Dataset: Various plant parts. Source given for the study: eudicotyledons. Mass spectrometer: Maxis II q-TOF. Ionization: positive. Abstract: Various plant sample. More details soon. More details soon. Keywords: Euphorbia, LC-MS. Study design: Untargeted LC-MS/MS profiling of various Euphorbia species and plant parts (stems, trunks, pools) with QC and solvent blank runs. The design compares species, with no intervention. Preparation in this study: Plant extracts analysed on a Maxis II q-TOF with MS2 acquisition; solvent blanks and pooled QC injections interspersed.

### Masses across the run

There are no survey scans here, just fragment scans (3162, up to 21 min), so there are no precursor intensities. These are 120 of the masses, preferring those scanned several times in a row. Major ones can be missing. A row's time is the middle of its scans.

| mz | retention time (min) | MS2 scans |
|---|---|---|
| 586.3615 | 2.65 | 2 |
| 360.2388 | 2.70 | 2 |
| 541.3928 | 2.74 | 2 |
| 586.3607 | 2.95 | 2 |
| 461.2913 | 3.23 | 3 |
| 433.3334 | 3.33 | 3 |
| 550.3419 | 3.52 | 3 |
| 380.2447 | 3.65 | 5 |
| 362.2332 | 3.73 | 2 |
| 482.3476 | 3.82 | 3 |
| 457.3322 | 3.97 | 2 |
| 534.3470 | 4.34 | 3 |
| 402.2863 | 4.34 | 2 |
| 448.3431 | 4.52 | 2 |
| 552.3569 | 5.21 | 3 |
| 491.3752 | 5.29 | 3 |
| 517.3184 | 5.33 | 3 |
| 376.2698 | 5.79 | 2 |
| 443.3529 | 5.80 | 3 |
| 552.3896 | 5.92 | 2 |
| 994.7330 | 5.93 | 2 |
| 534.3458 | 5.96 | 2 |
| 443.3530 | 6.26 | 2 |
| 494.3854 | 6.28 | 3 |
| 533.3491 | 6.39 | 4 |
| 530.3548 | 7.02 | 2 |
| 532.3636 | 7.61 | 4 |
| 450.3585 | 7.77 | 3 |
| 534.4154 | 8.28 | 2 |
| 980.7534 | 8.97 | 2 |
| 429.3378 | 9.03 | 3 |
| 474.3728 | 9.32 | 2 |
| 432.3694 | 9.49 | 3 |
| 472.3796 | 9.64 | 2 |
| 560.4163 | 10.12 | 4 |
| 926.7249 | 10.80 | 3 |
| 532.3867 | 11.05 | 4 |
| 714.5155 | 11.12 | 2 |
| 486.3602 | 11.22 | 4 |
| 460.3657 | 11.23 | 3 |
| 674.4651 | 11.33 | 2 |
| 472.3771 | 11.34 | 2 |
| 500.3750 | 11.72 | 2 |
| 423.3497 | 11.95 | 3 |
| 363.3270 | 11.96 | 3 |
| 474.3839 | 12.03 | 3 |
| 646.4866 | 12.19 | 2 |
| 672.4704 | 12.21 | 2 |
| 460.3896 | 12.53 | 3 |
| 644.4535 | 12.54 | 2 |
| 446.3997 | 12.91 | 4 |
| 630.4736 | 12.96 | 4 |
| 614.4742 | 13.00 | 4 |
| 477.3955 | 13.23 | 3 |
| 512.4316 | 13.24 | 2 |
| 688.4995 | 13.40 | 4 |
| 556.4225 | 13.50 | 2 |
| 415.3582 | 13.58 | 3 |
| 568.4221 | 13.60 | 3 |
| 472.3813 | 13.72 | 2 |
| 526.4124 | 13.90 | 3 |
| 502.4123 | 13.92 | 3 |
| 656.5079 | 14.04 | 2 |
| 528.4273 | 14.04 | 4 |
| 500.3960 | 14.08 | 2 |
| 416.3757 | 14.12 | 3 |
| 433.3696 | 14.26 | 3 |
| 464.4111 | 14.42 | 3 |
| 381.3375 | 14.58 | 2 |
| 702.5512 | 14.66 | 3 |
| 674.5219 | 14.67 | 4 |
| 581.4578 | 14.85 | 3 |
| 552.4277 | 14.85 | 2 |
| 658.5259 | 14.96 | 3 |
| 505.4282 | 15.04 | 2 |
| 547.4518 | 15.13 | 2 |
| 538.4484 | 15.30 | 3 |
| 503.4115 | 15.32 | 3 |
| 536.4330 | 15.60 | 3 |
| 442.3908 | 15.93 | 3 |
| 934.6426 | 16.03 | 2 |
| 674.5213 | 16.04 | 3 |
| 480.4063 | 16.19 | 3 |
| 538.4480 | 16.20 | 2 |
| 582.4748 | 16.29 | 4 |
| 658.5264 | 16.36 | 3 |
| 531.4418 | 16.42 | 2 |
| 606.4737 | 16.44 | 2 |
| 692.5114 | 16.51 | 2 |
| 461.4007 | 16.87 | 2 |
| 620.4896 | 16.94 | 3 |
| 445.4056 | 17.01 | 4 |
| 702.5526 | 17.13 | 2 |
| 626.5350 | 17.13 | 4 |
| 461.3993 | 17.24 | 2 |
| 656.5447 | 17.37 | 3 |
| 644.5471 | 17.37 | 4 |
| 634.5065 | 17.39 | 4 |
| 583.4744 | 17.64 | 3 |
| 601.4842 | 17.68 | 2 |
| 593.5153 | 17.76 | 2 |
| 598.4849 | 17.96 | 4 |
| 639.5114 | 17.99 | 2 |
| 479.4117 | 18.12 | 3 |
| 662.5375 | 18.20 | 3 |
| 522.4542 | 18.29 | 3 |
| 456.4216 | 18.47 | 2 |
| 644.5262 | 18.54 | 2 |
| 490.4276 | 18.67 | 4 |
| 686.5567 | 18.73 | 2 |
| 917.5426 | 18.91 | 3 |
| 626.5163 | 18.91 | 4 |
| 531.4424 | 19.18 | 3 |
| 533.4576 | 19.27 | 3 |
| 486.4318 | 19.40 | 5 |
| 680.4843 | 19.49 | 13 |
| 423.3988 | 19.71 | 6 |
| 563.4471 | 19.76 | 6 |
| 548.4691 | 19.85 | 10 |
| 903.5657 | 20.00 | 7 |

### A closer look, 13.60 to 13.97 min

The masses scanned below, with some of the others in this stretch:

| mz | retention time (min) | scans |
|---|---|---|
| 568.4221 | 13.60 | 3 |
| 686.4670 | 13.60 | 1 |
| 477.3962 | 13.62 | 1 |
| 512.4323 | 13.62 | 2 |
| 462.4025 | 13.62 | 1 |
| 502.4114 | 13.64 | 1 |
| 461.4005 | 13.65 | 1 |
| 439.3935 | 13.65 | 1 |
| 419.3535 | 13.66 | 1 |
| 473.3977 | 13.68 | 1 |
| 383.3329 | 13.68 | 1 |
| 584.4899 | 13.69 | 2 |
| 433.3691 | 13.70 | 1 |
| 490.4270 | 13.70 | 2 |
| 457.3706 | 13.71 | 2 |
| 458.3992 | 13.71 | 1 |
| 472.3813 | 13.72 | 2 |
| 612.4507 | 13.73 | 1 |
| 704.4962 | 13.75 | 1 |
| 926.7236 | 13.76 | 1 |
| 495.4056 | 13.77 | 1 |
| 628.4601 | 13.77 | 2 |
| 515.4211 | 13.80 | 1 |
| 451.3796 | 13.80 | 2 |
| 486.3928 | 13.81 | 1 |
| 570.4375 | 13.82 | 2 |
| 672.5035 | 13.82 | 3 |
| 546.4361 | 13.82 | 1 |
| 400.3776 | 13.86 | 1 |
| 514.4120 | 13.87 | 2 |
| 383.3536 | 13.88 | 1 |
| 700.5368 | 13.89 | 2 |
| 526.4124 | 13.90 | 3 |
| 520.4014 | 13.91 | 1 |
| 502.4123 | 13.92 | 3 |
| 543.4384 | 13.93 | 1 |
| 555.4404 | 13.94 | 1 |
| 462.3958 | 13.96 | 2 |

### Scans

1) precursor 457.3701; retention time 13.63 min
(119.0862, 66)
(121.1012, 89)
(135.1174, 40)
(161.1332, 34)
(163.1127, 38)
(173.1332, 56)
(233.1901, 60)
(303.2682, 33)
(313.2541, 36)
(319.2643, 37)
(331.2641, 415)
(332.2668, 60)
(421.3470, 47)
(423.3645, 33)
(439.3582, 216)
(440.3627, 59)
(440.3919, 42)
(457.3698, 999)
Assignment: Ion formula C30H49O3+; adduct and structure open.
Annotated peaks:
  457.3698 precursor
  439.3582 C30H47O2+ (H2O lost)
  421.3470 C30H45O+ (2 H2O lost)
  331.2641 C22H35O2+
  319.2643 C21H35O2+
  313.2541 C22H33O+
  303.2682 C21H35O+
  233.1901 C16H25O+
  173.1332 C13H17+
  163.1127 C11H15O+
  119.0862 C9H11+

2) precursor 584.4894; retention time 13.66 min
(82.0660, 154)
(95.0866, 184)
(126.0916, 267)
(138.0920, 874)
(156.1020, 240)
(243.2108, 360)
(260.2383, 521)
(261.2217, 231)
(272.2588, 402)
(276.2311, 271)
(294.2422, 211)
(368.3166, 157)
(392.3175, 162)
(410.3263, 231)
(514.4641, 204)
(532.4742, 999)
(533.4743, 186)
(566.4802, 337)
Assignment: Ion C34H66NO6+, likely [M+H]+ of C34H65NO6; structure open.
Annotated peaks:
  566.4802 C34H64NO5+ (H2O lost)
  410.3263 C24H44NO4+
  368.3166 C22H42NO3+
  294.2422 C18H32NO2+
  272.2588 C16H34NO2+
  261.2217 C18H29O+
  260.2383 C18H30N+
  243.2108 C18H27+
  156.1020 C8H14NO2+
  138.0920 C8H12NO+
  126.0916 C7H12NO+
  95.0866 C7H11+
  82.0660 C5H8N+

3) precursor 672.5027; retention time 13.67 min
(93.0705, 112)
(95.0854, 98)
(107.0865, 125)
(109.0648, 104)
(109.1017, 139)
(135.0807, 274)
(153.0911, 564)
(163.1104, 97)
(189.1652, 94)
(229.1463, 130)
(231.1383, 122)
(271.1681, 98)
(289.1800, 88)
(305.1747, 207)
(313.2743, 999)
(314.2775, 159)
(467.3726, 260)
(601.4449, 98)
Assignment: Best ion formula, uncertain: C37H70NO9+. A better scan would help confirm this.
Annotated peaks:
  601.4449 C37H61O6+
  467.3726 C28H51O5+
  313.2743 C19H37O3+
  305.1747 C18H25O4+
  289.1800 C18H25O3+
  231.1383 C15H19O2+
  229.1463 C15H19NO+•
  189.1652 C14H21+
  153.0911 C9H13O2+
  135.0807 C9H11O+
  109.1017 C8H13+
  109.0648 C7H9O+
  107.0865 C8H11+
  95.0854 C7H11+
  93.0705 C7H9+

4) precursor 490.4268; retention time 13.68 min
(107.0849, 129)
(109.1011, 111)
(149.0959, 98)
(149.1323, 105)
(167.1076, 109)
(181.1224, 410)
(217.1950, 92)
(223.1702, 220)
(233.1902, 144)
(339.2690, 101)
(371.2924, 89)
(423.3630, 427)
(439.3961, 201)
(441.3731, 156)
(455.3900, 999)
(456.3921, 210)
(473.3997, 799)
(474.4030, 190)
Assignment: Ion C31H56NO3+, likely [M+NH4]+ of C31H52O3; structure open.
Annotated peaks:
  473.3997 C31H53O3+ (NH3 lost)
  455.3900 C31H51O2+ (H2O + NH3 lost)
  441.3731 C30H49O2+
  423.3630 C30H47O+
  233.1902 C16H25O+
  223.1702 C14H23O2+
  217.1950 C16H25+
  181.1224 C11H17O2+
  167.1076 C10H15O2+
  149.0959 C10H13O+
  109.1011 C8H13+
  107.0849 C8H11+

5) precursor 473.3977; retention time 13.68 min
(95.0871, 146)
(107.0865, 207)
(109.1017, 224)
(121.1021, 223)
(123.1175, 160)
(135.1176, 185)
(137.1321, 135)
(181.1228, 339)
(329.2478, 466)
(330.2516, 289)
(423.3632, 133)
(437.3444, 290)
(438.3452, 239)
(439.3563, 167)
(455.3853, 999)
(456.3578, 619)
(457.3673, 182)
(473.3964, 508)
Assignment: Appears at about the same time as scan 4, and together they fit one molecule, C31H52O3, as [M+NH4]+ there and [M+H]+ here. Without that clue: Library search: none. Tentative formulas, best first: C26H53N2O5+, score 0.27. Small ions: 109.1017 C8H13+, 107.0865 C8H11+.

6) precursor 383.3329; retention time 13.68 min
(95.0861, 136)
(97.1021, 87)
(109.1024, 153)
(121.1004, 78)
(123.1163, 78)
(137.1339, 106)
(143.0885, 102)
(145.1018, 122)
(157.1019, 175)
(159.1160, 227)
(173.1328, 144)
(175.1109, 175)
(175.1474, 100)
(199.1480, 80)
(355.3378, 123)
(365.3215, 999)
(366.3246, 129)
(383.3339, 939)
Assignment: Ion formula C27H43O+; adduct and structure open. Likely class: Steroids and steroid derivatives.
Annotated peaks:
  383.3339 precursor
  365.3215 C27H41+ (H2O lost)
  355.3378 C26H43+ (CO lost)
  199.1480 C15H19+
  173.1328 C13H17+
  157.1019 C12H13+
  145.1018 C11H13+
  137.1339 C10H17+
  109.1024 C8H13+
  97.1021 C7H13+
  95.0861 C7H11+

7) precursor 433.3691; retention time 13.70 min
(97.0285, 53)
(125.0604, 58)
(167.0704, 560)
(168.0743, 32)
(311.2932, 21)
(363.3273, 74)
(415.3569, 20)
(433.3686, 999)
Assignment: Best ion formula, uncertain: C28H49O3+.
Annotated peaks:
  433.3686 precursor
  363.3273 C24H43O2+ (C4H6O lost)
  167.0704 C9H11O3+
  125.0604 C7H9O2+
  97.0285 C5H5O2+

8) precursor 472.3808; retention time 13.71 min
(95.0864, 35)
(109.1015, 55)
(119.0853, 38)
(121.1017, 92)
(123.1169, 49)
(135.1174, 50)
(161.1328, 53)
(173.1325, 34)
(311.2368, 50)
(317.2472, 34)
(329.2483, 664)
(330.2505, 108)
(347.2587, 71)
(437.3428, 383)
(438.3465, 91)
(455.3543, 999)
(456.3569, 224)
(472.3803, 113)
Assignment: Ion formula C30H50NO3+; adduct and structure open.
Annotated peaks:
  472.3803 precursor
  455.3543 C30H47O3+ (NH3 lost)
  437.3428 C30H45O2+ (H2O + NH3 lost)
  347.2587 C22H35O3+
  329.2483 C22H33O2+
  311.2368 C22H31O+
  109.1015 C8H13+

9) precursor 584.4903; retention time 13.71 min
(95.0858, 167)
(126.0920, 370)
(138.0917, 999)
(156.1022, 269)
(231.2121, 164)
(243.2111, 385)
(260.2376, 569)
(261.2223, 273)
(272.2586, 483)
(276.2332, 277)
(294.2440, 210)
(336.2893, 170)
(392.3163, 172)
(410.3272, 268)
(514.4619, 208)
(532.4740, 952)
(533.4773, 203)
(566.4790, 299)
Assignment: Ion C34H66NO6+, likely [M+H]+ of C34H65NO6; structure open.
Annotated peaks:
  566.4790 C34H64NO5+ (H2O lost)
  410.3272 C24H44NO4+
  336.2893 C21H38NO2+
  294.2440 C18H32NO2+
  276.2332 C18H30NO+
  272.2586 C16H34NO2+
  261.2223 C18H29O+
  260.2376 C18H30N+
  243.2111 C18H27+
  231.2121 C17H27+
  156.1022 C8H14NO2+
  138.0917 C8H12NO+
  126.0920 C7H12NO+
  95.0858 C7H11+

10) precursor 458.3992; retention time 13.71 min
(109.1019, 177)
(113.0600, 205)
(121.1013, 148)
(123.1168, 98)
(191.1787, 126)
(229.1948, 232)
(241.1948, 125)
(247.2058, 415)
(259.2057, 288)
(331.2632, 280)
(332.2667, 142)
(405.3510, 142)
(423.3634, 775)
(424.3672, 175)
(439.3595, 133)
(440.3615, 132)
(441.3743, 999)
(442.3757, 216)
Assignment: Ion formula C30H52NO2+; adduct and structure open.
Annotated peaks:
  441.3743 C30H49O2+ (NH3 lost)
  423.3634 C30H47O+ (H2O + NH3 lost)
  405.3510 C30H45+ (2 H2O + NH3 lost)
  331.2632 C22H35O2+
  259.2057 C18H27O+
  247.2058 C17H27O+
  241.1948 C18H25+
  229.1948 C17H25+
  113.0600 C6H9O2+
  109.1019 C8H13+

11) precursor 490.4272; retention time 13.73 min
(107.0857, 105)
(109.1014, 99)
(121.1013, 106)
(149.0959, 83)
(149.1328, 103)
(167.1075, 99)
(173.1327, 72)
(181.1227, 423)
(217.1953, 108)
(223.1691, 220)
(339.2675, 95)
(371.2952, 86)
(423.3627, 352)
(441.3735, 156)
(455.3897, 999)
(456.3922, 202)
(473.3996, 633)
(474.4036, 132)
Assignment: Ion C31H56NO3+, likely [M+NH4]+ of C31H52O3; structure open.
Annotated peaks:
  473.3996 C31H53O3+ (NH3 lost)
  455.3897 C31H51O2+ (H2O + NH3 lost)
  441.3735 C30H49O2+
  423.3627 C30H47O+
  223.1691 C14H23O2+
  217.1953 C16H25+
  181.1227 C11H17O2+
  173.1327 C13H17+
  167.1075 C10H15O2+
  149.0959 C10H13O+
  109.1014 C8H13+
  107.0857 C8H11+

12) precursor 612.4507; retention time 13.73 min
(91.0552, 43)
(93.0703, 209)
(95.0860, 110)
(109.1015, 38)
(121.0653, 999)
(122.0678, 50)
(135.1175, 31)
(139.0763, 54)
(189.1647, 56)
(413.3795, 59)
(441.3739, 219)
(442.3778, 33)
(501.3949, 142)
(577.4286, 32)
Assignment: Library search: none. No confident formula. Small ions: 95.0860 C7H11+, 93.0703 C7H9+.

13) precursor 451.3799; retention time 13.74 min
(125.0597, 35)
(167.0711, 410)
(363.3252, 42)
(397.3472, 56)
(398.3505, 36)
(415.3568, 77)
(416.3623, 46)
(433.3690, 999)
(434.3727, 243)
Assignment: Ion C28H51O4+, likely [M+H]+ of C28H50O4; structure open.
Annotated peaks:
  433.3690 C28H49O3+ (H2O lost)
  415.3568 C28H47O2+ (2 H2O lost)
  397.3472 C28H45O+ (3 H2O lost)
  363.3252 C24H43O2+ (C4H8O2 lost)
  167.0711 C9H11O3+

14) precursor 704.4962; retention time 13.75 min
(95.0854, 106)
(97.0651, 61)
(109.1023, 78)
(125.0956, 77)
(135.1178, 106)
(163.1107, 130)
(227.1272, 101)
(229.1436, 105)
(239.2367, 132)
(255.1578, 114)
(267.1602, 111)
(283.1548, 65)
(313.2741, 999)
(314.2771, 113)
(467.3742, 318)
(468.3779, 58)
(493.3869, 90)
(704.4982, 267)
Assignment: Best ion formula, uncertain: C37H70NO11+.
Annotated peaks:
  704.4982 precursor
  467.3742 C28H51O5+
  313.2741 C19H37O3+
  283.1548 C15H23O5+
  267.1602 C15H23O4+
  239.2367 C16H31O+
  229.1436 C12H21O4+
  227.1272 C12H19O4+
  125.0956 C8H13O+
  109.1023 C8H13+
  97.0651 C6H9O+
  95.0854 C7H11+

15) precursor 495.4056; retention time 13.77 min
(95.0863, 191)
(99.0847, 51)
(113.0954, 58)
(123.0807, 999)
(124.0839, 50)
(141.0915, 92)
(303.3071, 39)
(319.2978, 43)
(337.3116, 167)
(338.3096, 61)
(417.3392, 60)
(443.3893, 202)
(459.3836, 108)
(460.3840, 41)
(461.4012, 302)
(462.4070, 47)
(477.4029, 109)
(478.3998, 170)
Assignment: Best ion formula, uncertain: C30H55O5+.
Annotated peaks:
  459.3836 C30H51O3+ (2 H2O lost)
  417.3392 C27H45O3+
  337.3116 C22H41O2+
  141.0915 C8H13O2+
  123.0807 C8H11O+
  113.0954 C7H13O+
  95.0863 C7H11+

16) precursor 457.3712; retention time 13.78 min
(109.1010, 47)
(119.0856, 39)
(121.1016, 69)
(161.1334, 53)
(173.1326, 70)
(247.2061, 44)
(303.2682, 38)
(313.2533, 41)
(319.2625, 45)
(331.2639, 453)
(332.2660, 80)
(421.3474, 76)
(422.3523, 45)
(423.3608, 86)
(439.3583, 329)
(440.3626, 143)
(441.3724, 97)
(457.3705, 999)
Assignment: Ion formula C30H49O3+; adduct and structure open.
Annotated peaks:
  457.3705 precursor
  439.3583 C30H47O2+ (H2O lost)
  421.3474 C30H45O+ (2 H2O lost)
  331.2639 C22H35O2+
  319.2625 C21H35O2+
  313.2533 C22H33O+
  303.2682 C21H35O+
  247.2061 C17H27O+
  173.1326 C13H17+
  119.0856 C9H11+
  109.1010 C8H13+

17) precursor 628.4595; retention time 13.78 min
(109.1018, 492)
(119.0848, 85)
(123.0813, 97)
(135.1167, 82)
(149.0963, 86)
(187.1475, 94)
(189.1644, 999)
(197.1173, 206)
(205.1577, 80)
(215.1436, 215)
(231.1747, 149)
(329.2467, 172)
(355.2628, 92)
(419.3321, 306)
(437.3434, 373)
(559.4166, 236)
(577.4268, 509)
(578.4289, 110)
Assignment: Ion C38H62NO6+, likely [M+NH4]+ of C38H58O6; structure open. A better scan would help confirm this.
Annotated peaks:
  437.3434 C30H45O2+
  419.3321 C30H43O+
  355.2628 C24H35O2+
  329.2467 C22H33O2+
  231.1747 C16H23O+
  215.1436 C15H19O+
  197.1173 C11H17O3+
  189.1644 C14H21+
  149.0963 C10H13O+
  123.0813 C8H11O+
  109.1018 C8H13+

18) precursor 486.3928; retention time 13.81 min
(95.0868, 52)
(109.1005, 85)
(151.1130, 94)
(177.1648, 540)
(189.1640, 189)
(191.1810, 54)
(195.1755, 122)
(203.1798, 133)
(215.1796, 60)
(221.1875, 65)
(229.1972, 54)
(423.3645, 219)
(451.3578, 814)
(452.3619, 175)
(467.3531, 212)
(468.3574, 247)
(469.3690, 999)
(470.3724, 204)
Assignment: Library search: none. No confident formula. Precursor loses NH3 to 469.3690, H2O + NH3 to 451.3578. Small ions: 151.1130 C10H15O+, 95.0868 C7H11+.

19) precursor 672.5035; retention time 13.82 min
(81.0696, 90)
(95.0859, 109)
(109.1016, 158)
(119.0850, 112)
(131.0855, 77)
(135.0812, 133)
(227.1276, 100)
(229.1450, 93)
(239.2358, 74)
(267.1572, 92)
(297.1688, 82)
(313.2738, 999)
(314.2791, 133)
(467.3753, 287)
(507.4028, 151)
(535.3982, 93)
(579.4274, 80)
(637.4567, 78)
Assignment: Ion C37H70NO9+, likely [M+NH4]+ of C37H66O9; structure open.
Annotated peaks:
  579.4274 C34H59O7+
  467.3753 C28H51O5+
  313.2738 C19H37O3+
  297.1688 C16H25O5+
  229.1450 C12H21O4+
  227.1276 C12H19O4+
  135.0812 C9H11O+
  131.0855 C10H11+
  119.0850 C9H11+
  109.1016 C8H13+
  95.0859 C7H11+
  81.0696 C6H9+

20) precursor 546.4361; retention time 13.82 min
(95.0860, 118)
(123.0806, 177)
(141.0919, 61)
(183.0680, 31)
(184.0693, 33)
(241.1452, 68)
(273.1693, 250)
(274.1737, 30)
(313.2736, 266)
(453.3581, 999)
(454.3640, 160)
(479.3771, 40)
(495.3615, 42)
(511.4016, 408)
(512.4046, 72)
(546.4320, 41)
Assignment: Best ion formula, uncertain: C30H60NO7+.
Annotated peaks:
  511.4016 C30H55O6+ (H2O + NH3 lost)
  479.3771 C29H51O5+
  453.3581 C27H49O5+
  313.2736 C19H37O3+
  273.1693 C14H25O5+
  241.1452 C13H21O4+
  141.0919 C8H13O2+
  123.0806 C8H11O+
  95.0860 C7H11+

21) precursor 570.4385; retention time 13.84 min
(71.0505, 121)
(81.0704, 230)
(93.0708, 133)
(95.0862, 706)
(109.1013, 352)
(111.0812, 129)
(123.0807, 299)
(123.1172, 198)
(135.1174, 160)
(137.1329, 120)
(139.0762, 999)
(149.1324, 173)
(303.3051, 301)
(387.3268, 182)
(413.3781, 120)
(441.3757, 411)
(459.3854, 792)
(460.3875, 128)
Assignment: Best ion formula, uncertain: C32H60NO7+.
Annotated peaks:
  459.3854 C30H51O3+
  441.3757 C30H49O2+
  413.3781 C29H49O+
  303.3051 C22H39+
  139.0762 C8H11O2+
  137.1329 C10H17+
  123.0807 C8H11O+
  111.0812 C7H11O+
  109.1013 C8H13+
  95.0862 C7H11+
  93.0708 C7H9+
  81.0704 C6H9+
  71.0505 C4H7O+

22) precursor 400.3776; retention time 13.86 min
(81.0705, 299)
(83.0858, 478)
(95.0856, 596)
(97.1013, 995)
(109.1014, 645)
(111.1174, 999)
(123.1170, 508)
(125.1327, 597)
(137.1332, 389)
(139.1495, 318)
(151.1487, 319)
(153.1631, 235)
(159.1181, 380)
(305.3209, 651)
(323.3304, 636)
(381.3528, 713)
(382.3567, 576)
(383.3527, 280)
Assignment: Ion C24H50NO3+, likely [M+NH4]+ of C24H46O3; structure open.
Annotated peaks:
  383.3527 C24H47O3+ (NH3 lost)
  323.3304 C22H43O+ (C2H7NO2 lost)
  305.3209 C22H41+
  151.1487 C11H19+
  139.1495 C10H19+
  137.1332 C10H17+
  125.1327 C9H17+
  111.1174 C8H15+
  109.1014 C8H13+
  97.1013 C7H13+
  95.0856 C7H11+
  83.0858 C6H11+
  81.0705 C6H9+

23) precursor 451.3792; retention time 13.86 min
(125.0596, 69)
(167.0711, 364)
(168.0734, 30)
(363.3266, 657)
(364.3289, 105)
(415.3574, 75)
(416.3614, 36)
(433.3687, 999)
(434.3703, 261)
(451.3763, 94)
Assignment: Ion C28H51O4+, likely [M+H]+ of C28H50O4; structure open.
Annotated peaks:
  451.3763 precursor
  433.3687 C28H49O3+ (H2O lost)
  415.3574 C28H47O2+ (2 H2O lost)
  363.3266 C24H43O2+ (C4H8O2 lost)
  167.0711 C9H11O3+
  125.0596 C7H9O2+

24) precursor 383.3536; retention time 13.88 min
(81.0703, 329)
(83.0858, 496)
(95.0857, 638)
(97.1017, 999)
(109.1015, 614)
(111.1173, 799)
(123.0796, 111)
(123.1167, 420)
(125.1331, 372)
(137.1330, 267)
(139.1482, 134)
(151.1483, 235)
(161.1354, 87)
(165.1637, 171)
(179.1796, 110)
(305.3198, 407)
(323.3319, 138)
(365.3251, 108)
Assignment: Elutes with scan 22, and the two masses fit one molecule, C24H46O3, as [M+NH4]+ there and [M+H]+ here. So this ion is probably C24H47O3+.
Annotated peaks:
  323.3319 C22H43O+ (C2H4O2 lost)
  305.3198 C22H41+ (C2H6O3 lost)
  179.1796 C13H23+
  165.1637 C12H21+
  151.1483 C11H19+
  139.1482 C10H19+
  137.1330 C10H17+
  125.1331 C9H17+
  111.1173 C8H15+
  109.1015 C8H13+
  97.1017 C7H13+
  95.0857 C7H11+
  83.0858 C6H11+
  81.0703 C6H9+

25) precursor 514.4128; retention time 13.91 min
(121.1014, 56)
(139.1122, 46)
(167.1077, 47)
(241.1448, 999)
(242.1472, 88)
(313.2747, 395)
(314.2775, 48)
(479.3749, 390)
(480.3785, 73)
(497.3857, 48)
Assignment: Best ion formula, uncertain: C29H56NO6+.
Annotated peaks:
  497.3857 C29H53O6+ (NH3 lost)
  479.3749 C29H51O5+ (H2O + NH3 lost)
  313.2747 C19H37O3+
  241.1448 C13H21O4+
  167.1077 C10H15O2+
  139.1122 C9H15O+

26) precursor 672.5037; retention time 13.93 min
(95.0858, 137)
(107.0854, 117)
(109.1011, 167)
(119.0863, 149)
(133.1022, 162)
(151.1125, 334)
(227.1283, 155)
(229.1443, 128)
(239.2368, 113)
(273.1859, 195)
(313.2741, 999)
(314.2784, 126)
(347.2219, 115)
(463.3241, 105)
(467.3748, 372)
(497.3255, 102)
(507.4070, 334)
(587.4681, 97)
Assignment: Ion C37H70NO9+, likely [M+NH4]+ of C37H66O9; structure open.
Annotated peaks:
  507.4070 C31H55O5+
  467.3748 C28H51O5+
  347.2219 C21H31O4+
  313.2741 C19H37O3+
  273.1859 C18H25O2+
  239.2368 C16H31O+
  229.1443 C12H21O4+
  227.1283 C12H19O4+
  151.1125 C10H15O+
  119.0863 C9H11+
  109.1011 C8H13+
  107.0854 C8H11+
  95.0858 C7H11+

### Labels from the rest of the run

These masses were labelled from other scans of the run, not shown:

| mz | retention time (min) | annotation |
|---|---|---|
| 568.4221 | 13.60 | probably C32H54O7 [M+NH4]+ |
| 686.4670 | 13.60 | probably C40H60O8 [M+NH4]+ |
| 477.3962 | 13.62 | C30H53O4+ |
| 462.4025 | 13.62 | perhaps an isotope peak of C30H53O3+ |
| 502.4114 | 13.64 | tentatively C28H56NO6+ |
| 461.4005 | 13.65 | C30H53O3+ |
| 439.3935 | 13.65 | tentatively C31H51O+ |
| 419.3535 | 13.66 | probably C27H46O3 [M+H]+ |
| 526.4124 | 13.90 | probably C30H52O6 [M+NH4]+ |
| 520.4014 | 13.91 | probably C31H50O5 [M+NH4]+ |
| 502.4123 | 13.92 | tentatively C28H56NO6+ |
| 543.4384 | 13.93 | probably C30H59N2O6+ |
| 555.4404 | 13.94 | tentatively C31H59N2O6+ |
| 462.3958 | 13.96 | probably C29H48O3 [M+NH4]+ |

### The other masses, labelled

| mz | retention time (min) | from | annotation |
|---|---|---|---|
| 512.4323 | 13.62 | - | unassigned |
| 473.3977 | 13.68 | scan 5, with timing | probably [M+H]+ of the molecule that gives 490.4270 (C31H52O3) |
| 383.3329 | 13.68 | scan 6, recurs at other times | C27H43O+ (perhaps background, or a peak's tail) |
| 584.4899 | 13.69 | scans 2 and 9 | probably C34H65NO6 [M+H]+ |
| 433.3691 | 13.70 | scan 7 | tentatively C28H49O3+ |
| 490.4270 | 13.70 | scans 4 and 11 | probably C31H52O3 [M+NH4]+ |
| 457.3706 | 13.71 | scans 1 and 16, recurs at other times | C30H49O3+ (perhaps background, or a peak's tail) |
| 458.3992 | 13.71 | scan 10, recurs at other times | C30H52NO2+ (perhaps background, or a peak's tail) |
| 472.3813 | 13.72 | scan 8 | C30H50NO3+ |
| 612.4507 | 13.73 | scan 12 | unassigned |
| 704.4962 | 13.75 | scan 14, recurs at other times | tentatively C37H70NO11+ (perhaps background, or a peak's tail) |
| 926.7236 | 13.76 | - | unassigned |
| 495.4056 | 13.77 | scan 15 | tentatively C30H55O5+ |
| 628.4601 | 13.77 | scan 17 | probably C38H58O6 [M+NH4]+ |
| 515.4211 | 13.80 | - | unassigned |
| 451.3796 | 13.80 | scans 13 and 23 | probably C28H50O4 [M+H]+ |
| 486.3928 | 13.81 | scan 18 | unassigned |
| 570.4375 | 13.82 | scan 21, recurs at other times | tentatively C32H60NO7+ (perhaps background, or a peak's tail) |
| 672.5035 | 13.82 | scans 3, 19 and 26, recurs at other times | probably C37H66O9 [M+NH4]+ (perhaps background, or a peak's tail) |
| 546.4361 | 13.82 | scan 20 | tentatively C30H60NO7+ |
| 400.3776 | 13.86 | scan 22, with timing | probably [M+NH4]+ of the molecule that gives 383.3536 (C24H46O3) |
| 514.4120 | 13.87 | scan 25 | tentatively C29H56NO6+ |
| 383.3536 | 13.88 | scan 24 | probably C24H46O3 [M+H]+ |
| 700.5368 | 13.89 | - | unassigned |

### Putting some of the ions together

- At 13.70 min, 2 masses probably come from one molecule, C31H52O3: 490.4270 [M+NH4]+ and 473.3977 [M+H]+.
- At 13.88 min, 2 masses probably come from one molecule, C24H46O3: 383.3536 [M+H]+ and 400.3776 [M+NH4]+.